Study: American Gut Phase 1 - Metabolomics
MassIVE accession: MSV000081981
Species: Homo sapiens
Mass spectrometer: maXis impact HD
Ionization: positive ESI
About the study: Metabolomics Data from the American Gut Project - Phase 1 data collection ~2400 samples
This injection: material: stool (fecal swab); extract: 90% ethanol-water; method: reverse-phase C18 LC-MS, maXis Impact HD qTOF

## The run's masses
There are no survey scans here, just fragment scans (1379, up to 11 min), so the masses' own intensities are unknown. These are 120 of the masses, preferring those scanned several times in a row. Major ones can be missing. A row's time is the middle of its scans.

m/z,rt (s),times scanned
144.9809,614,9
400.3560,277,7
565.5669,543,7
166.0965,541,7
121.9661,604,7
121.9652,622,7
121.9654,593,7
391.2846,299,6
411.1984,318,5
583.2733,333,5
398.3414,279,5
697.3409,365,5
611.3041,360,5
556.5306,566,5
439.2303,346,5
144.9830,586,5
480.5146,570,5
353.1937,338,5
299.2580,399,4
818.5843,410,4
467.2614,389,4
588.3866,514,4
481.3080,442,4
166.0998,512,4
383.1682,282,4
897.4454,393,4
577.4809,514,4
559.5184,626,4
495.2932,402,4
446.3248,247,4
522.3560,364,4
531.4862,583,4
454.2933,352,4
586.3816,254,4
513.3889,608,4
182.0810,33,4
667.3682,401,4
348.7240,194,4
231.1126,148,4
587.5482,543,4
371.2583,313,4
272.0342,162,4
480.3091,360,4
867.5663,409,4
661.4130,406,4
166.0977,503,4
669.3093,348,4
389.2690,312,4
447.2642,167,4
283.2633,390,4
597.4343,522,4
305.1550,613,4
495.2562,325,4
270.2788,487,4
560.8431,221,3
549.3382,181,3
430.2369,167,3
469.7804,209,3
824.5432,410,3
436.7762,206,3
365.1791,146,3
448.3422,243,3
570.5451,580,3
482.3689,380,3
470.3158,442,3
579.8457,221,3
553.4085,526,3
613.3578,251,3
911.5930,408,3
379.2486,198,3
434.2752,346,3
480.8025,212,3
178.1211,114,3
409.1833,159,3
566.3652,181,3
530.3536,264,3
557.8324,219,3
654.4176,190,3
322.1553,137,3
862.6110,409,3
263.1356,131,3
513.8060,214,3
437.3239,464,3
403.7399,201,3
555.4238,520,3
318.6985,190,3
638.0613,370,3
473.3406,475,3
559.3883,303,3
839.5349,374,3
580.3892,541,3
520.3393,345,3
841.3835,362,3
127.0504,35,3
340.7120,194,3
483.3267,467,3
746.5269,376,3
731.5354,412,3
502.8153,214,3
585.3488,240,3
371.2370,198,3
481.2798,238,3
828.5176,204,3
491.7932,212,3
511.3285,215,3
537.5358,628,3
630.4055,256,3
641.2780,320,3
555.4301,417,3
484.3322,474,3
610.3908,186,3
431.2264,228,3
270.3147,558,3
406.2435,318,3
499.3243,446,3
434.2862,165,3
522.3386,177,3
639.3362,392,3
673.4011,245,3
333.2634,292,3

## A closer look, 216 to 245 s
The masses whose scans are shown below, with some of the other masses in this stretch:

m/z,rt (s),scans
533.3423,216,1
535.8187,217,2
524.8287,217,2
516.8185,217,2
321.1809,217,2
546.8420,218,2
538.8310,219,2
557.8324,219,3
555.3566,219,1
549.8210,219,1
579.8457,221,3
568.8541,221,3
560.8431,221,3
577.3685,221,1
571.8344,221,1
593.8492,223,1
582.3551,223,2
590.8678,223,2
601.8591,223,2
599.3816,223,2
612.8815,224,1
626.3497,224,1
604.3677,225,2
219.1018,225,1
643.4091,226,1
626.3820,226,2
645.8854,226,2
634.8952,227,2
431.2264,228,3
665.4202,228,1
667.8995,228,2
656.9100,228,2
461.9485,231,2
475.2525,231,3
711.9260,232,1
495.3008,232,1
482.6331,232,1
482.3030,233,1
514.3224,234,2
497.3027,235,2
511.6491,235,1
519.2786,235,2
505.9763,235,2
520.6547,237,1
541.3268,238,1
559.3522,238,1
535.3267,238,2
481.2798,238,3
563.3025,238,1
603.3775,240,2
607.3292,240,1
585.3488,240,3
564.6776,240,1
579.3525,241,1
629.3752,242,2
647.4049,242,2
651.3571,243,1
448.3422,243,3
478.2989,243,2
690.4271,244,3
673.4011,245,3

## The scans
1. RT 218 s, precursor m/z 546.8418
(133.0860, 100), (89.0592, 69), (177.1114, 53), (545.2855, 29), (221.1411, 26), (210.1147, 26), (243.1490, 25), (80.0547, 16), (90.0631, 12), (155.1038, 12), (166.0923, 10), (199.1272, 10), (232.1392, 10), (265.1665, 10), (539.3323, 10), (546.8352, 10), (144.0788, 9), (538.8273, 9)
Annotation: Fragments with one fitting formula: 133.0860 C6H13O3+, 89.0592 C4H9O2+.

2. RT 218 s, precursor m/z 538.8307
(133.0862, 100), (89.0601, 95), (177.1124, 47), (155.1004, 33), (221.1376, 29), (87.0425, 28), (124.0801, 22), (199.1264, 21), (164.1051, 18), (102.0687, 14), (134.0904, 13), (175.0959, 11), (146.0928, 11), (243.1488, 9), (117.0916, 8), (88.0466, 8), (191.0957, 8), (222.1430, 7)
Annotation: Fragments with one fitting formula: 133.0862 C6H13O3+, 117.0916 C6H13O2+, 89.0601 C4H9O2+.

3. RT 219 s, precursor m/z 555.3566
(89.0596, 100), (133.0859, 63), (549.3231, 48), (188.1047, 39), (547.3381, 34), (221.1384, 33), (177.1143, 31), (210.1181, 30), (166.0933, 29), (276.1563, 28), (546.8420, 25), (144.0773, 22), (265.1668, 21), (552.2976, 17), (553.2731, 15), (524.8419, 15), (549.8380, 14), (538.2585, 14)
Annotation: Tentative composition C30H51O9+. A better scan would help confirm this.

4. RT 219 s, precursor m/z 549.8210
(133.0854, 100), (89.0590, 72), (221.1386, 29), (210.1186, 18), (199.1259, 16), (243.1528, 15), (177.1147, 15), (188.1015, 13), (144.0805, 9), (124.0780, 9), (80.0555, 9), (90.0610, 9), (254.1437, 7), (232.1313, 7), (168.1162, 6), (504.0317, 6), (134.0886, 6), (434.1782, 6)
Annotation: Fragments with one fitting formula: 144.0805 C10H10N+, 89.0590 C4H9O2+.

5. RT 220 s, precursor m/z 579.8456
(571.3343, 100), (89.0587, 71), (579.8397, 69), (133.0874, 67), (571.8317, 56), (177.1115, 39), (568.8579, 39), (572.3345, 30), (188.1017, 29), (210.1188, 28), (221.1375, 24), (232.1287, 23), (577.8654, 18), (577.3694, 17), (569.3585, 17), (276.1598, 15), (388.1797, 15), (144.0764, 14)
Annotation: Fragments with one fitting formula: 89.0587 C4H9O2+.

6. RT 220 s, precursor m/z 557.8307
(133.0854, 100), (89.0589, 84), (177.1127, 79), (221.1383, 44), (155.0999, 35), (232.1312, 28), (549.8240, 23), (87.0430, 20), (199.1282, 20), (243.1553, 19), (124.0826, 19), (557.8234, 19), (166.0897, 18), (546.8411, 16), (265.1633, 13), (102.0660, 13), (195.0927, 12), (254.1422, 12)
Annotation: Fragments with one fitting formula: 89.0589 C4H9O2+, 87.0430 C4H7O2+.

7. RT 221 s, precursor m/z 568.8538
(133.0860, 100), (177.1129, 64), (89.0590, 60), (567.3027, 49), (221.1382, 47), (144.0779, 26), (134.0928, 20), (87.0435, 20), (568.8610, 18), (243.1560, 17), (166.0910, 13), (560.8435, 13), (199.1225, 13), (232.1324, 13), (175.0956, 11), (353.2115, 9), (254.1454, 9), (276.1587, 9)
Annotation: Fragments with one fitting formula: 133.0860 C6H13O3+, 89.0590 C4H9O2+, 87.0435 C4H7O2+.

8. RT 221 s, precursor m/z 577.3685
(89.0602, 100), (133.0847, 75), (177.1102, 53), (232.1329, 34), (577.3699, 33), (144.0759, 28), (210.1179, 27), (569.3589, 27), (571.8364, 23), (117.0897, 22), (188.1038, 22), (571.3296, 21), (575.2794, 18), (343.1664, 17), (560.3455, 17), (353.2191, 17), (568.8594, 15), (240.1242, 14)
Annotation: Fragments with one fitting formula: 144.0759 C5H10N3O2+, 89.0602 C4H9O2+.

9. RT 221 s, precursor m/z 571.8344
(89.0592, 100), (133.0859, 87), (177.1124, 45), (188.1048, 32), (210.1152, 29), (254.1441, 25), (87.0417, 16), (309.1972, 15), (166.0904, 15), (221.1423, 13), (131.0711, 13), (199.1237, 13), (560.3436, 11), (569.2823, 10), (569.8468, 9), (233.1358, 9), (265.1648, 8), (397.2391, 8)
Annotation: Fragments with one fitting formula: 133.0859 C6H13O3+, 89.0592 C4H9O2+.

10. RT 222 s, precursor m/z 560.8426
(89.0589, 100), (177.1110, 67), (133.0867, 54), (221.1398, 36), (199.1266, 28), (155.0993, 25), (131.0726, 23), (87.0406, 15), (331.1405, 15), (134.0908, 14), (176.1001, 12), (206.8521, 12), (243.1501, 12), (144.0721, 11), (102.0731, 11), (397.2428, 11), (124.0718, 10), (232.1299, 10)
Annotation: Fragments with one fitting formula: 133.0867 C6H13O3+, 89.0589 C4H9O2+.

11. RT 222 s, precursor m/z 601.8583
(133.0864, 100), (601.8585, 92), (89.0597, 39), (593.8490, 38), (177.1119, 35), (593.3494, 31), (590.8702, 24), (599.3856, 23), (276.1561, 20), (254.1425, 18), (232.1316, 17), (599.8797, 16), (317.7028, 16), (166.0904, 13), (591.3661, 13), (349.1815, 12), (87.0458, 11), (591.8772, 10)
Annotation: Fragments with one fitting formula: 133.0864 C6H13O3+, 89.0597 C4H9O2+.

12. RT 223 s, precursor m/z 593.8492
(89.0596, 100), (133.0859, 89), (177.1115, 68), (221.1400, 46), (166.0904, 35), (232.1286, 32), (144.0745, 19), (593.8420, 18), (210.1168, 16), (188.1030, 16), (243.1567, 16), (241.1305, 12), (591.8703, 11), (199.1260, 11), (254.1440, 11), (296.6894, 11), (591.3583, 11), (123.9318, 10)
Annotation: Fragments with one fitting formula: 133.0859 C6H13O3+, 89.0596 C4H9O2+.

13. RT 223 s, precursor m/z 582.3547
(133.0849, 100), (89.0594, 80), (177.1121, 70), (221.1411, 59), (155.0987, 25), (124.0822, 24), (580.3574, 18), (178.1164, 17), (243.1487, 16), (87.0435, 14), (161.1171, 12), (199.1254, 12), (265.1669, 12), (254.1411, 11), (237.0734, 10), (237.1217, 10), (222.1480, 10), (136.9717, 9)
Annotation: Fragments with one fitting formula: 89.0594 C4H9O2+, 87.0435 C4H7O2+.

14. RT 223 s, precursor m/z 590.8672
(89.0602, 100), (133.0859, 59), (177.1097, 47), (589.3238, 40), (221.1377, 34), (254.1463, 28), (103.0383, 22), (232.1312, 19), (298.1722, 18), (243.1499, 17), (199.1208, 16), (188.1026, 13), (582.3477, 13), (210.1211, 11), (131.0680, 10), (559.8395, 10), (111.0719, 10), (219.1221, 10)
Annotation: Fragments with one fitting formula: 133.0859 C6H13O3+, 103.0383 C4H7O3+, 89.0602 C4H9O2+.

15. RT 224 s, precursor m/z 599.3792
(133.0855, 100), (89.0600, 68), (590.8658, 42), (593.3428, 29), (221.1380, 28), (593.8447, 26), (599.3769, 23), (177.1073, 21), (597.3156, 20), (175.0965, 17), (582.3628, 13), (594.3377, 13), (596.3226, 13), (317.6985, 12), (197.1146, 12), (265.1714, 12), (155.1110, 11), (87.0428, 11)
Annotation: Tentative composition C32H55O10+.

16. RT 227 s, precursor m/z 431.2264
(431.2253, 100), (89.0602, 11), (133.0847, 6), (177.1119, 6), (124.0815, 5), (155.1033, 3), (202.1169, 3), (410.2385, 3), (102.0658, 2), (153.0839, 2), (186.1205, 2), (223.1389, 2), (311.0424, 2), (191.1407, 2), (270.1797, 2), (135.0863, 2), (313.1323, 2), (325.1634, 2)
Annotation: Fragments with one fitting formula: 89.0602 C4H9O2+.

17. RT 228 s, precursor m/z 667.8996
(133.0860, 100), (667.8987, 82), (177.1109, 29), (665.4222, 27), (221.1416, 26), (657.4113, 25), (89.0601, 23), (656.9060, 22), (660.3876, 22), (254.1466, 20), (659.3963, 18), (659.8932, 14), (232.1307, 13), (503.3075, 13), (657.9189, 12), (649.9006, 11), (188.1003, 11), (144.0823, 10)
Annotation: Fragments with one fitting formula: 133.0860 C6H13O3+, 89.0601 C4H9O2+.

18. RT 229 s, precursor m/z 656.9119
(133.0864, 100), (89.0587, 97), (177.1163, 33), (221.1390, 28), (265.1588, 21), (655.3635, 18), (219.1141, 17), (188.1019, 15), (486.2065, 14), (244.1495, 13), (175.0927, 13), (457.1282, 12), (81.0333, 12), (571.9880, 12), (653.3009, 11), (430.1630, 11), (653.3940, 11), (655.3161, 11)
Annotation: Fragments with one fitting formula: 133.0864 C6H13O3+, 89.0587 C4H9O2+.

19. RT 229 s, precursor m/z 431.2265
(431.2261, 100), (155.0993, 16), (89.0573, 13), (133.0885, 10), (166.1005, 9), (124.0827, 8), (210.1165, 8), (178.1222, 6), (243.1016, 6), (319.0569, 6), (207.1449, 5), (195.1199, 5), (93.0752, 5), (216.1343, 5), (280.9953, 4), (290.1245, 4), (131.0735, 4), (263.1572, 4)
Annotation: No confident match or formula.

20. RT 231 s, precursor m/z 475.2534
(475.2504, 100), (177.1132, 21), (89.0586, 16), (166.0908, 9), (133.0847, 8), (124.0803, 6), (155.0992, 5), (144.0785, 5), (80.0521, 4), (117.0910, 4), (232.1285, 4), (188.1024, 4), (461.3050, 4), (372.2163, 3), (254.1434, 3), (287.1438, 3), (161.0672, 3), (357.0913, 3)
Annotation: Fragments with one fitting formula: 117.0910 C6H13O2+, 89.0586 C4H9O2+.

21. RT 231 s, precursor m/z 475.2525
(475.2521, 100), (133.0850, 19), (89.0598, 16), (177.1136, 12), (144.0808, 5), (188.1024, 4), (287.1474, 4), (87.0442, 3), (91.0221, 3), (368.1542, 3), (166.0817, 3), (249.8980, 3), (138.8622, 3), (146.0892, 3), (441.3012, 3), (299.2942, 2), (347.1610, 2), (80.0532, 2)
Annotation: Tentative composition C21H40NaO10+. Another ion of the same compound would help confirm this.

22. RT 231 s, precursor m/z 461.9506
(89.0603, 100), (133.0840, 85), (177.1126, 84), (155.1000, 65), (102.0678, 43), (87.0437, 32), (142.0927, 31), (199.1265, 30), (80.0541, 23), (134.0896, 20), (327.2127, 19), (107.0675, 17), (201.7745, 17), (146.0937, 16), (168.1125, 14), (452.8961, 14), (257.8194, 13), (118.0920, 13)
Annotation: Fragments with one fitting formula: 168.1125 C8H14N3O+, 89.0603 C4H9O2+, 87.0437 C4H7O2+.

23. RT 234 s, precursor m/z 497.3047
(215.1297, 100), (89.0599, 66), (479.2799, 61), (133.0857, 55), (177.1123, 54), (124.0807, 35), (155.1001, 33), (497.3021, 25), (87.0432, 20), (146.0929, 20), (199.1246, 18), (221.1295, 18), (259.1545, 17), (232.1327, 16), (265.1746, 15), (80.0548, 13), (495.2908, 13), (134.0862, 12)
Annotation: Fragments with one fitting formula: 89.0599 C4H9O2+, 87.0432 C4H7O2+.

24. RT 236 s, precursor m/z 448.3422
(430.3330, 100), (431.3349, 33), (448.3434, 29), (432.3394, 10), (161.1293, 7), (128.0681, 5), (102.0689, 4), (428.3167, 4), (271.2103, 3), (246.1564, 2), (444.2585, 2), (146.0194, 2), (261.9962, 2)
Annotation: Ion formula C27H46NO4+; adduct and structure open. Class: Steroids and steroid derivatives. A better scan would help confirm this.
Peaks: 448.3434: C27H46NO4+ (precursor); 430.3330: C27H44NO3+ (loss of H2O)

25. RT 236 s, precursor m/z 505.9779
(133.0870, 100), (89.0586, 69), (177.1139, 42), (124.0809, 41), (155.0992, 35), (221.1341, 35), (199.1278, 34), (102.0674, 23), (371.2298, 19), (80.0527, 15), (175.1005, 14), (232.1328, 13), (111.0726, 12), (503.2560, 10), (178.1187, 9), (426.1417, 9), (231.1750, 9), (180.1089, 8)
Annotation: Fragments with one fitting formula: 89.0586 C4H9O2+.

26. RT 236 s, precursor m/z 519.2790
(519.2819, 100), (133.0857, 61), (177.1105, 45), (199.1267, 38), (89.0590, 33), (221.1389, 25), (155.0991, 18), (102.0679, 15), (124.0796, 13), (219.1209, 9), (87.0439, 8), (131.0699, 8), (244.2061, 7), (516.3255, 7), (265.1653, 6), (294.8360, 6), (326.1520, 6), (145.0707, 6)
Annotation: Tentative composition C25H43O11+. A better scan would help confirm this.
Peaks: 519.2819: C25H43O11+ (precursor); 265.1653: C12H25O6+; 221.1389: C10H21O5+; 133.0857: C6H13O3+; 131.0699: C6H11O3+; 89.0590: C4H9O2+; 87.0439: C4H7O2+
Candidates for C25H42O11 [M+H]+, with the chance of each: 0.15 O=Cc1ccc(OCCOCCOCCOCCOCCOCCOCCOCCOCCO)cc1; 0.85 none of these

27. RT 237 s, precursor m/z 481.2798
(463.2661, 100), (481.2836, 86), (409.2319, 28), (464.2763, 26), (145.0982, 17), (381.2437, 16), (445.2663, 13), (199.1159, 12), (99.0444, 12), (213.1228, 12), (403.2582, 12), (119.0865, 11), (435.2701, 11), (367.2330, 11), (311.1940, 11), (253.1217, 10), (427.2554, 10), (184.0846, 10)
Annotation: Fragments with one fitting formula: 99.0444 C5H7O2+.

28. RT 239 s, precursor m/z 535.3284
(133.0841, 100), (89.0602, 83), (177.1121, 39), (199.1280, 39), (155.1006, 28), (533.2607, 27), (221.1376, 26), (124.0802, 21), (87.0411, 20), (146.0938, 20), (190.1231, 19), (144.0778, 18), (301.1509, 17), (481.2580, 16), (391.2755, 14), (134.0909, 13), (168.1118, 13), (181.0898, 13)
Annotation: Tentative composition C30H47O8+. A better scan would help confirm this. Some main peaks are unassigned, so the spectrum may be mixed.

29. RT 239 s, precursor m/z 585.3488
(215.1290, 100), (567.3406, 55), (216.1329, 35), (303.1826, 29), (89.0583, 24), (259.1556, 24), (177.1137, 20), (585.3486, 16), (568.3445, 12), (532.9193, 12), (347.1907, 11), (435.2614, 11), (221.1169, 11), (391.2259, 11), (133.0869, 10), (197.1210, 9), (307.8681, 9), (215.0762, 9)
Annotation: Tentative composition C27H53O13+. A better scan would help confirm this.

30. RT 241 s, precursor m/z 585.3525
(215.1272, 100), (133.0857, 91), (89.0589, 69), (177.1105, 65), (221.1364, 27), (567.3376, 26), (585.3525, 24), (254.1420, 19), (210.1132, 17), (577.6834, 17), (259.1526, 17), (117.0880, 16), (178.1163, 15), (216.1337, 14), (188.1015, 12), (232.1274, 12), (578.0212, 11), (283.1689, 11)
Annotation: Fragments with one fitting formula: 89.0589 C4H9O2+.

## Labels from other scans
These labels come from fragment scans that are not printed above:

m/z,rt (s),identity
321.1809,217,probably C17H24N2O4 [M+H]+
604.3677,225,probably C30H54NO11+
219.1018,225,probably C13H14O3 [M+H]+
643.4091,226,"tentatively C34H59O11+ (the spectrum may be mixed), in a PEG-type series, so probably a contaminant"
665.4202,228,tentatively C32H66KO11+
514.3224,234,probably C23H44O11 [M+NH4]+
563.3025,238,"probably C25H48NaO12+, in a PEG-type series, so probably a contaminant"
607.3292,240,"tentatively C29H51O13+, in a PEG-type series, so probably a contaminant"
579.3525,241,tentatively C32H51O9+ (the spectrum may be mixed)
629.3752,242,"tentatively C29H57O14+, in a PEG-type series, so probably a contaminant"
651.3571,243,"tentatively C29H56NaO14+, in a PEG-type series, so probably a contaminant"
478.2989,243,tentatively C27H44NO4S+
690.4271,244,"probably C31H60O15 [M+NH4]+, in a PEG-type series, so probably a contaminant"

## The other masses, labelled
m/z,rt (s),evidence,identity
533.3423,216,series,"probably a PEG-type polymer or detergent, in a series 44.026 Da apart in neutral mass"
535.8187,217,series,"probably a PEG-type polymer or detergent, in a series 44.026 Da apart in neutral mass"
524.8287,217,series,"probably a PEG-type polymer or detergent, in a series 44.026 Da apart in neutral mass"
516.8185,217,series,"probably a PEG-type polymer or detergent, in a series 44.026 Da apart in neutral mass"
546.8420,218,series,"probably a PEG-type polymer or detergent, in a series 44.026 Da apart in neutral mass"
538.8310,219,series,"probably a PEG-type polymer or detergent, in a series 44.026 Da apart in neutral mass"
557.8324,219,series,"probably a PEG-type polymer or detergent, in a series 44.026 Da apart in neutral mass"
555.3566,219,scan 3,"tentatively C30H51O9+, in a PEG-type series, so probably a contaminant"
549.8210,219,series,"probably a PEG-type polymer or detergent, in a series 44.026 Da apart in neutral mass"
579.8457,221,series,"probably a PEG-type polymer or detergent, in a series 44.026 Da apart in neutral mass"
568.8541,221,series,"probably a PEG-type polymer or detergent, in a series 44.026 Da apart in neutral mass"
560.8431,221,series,"probably a PEG-type polymer or detergent, in a series 44.026 Da apart in neutral mass"
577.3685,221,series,"probably a PEG-type polymer or detergent, in a series 44.026 Da apart in neutral mass"
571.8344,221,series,"probably a PEG-type polymer or detergent, in a series 44.026 Da apart in neutral mass"
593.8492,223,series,"probably a PEG-type polymer or detergent, in a series 44.026 Da apart in neutral mass"
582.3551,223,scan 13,unknown
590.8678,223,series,"probably a PEG-type polymer or detergent, in a series 44.026 Da apart in neutral mass"
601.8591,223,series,"probably a PEG-type polymer or detergent, in a series 44.026 Da apart in neutral mass"
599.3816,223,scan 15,"tentatively C32H55O10+, in a PEG-type series, so probably a contaminant"
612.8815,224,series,"probably a PEG-type polymer or detergent, in a series 44.026 Da apart in neutral mass"
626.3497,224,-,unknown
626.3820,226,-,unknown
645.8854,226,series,"probably a PEG-type polymer or detergent, in a series 44.026 Da apart in neutral mass"
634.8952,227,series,"probably a PEG-type polymer or detergent, in a series 44.026 Da apart in neutral mass"
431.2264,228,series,"probably a PEG-type polymer or detergent, in a series 44.026 Da apart in neutral mass"
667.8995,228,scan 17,unknown
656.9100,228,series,"probably a PEG-type polymer or detergent, in a series 44.026 Da apart in neutral mass"
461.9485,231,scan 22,unknown
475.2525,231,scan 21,"tentatively C21H40NaO10+, in a PEG-type series, so probably a contaminant"
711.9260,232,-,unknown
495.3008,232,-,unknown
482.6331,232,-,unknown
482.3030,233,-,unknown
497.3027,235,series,"probably a PEG-type polymer or detergent, in a series 44.026 Da apart in neutral mass"
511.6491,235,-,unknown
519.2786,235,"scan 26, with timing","tentatively C25H43O11+, though it may just be [M+Na]+ of the molecule that gives 514.3224 (C23H44O11)"
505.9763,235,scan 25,unknown
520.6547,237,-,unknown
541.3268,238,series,"probably a PEG-type polymer or detergent, in a series 44.026 Da apart in neutral mass"
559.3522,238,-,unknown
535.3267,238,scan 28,tentatively C30H47O8+ (the spectrum may be mixed)
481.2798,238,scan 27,unknown
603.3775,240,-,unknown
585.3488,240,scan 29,"tentatively C27H53O13+, in a PEG-type series, so probably a contaminant"
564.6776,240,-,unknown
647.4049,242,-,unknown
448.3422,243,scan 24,probably C27H46NO4+
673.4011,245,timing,"probably [M+H]+ of the molecule that gives 690.4271 (C31H60O15), in a PEG-type series, so probably a contaminant"

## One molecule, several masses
- At 244 s, 2 masses probably come from one molecule, C31H60O15, in a PEG-type series, so probably a contaminant: 690.4271 [M+NH4]+ and 673.4011 [M+H]+.